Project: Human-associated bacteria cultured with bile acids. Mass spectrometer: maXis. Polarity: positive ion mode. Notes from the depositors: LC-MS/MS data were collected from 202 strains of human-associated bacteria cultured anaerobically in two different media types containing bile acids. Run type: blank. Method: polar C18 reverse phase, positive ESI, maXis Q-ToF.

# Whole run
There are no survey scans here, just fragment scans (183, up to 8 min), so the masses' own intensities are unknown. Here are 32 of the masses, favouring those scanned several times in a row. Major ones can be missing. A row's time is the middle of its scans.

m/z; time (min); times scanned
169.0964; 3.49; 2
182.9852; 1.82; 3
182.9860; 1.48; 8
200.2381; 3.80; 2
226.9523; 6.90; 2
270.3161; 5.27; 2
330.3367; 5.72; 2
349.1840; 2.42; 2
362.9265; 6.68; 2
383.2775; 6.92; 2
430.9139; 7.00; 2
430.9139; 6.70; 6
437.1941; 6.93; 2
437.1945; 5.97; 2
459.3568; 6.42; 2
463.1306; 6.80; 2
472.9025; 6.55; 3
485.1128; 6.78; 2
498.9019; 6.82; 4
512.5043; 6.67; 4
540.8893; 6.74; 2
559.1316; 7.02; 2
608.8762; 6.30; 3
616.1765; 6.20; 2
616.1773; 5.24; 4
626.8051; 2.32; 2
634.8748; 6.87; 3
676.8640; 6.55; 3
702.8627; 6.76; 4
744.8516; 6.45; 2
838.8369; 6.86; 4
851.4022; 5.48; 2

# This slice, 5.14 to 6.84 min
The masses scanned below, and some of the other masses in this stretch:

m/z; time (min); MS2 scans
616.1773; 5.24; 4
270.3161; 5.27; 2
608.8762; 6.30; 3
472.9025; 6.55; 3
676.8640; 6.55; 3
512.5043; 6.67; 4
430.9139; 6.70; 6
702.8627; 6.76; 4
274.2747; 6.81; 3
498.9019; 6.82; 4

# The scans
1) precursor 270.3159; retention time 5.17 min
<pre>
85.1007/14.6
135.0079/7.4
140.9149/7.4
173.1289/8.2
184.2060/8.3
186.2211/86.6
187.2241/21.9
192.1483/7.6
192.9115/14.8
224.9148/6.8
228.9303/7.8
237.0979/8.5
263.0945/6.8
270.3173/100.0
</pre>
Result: The ion is C18H40N+. Confidence 0.95. Class: Organonitrogen compounds.
Fragment ions:
270.3173: C18H40N+ (precursor)
186.2211: C12H28N+ (loss of C6H12)
184.2060: C12H26N+ (loss of C6H14)
85.1007: C6H13+ (loss of C12H27N)

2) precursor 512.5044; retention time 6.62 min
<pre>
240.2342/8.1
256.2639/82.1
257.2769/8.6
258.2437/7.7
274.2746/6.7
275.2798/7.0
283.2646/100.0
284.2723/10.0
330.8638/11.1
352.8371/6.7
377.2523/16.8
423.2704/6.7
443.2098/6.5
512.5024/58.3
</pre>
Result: The ion is C32H66NO3+. Confidence 0.95.
Fragment ions:
512.5024: C32H66NO3+ (precursor)
283.2646: C18H35O2+
274.2746: C16H36NO2+
258.2437: C15H32NO2+
256.2639: C16H34NO+

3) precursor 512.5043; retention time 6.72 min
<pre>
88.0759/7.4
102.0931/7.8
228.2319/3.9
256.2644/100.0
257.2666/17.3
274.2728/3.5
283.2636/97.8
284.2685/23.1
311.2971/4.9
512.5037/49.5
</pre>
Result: The ion is C32H66NO3+. Confidence 0.99.
Fragment ions:
512.5037: C32H66NO3+ (precursor)
283.2636: C18H35O2+
256.2644: C16H34NO+
88.0759: C4H10NO+

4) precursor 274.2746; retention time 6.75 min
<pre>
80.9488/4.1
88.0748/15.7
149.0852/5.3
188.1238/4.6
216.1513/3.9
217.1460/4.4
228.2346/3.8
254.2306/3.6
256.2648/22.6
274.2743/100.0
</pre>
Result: The ion is C16H36NO2+. Confidence 1.00.
Fragment ions:
274.2743: C16H36NO2+ (precursor)
256.2648: C16H34NO+ (loss of H2O)
88.0748: C4H10NO+ (loss of C12H26O)

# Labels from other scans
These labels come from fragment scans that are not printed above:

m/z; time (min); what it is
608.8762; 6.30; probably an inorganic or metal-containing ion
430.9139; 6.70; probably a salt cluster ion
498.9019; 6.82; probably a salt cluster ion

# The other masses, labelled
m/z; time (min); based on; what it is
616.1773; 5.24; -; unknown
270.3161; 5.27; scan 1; C18H40N+
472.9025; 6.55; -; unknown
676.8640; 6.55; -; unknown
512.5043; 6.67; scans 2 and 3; C32H66NO3+
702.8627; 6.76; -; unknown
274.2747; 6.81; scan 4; C16H36NO2+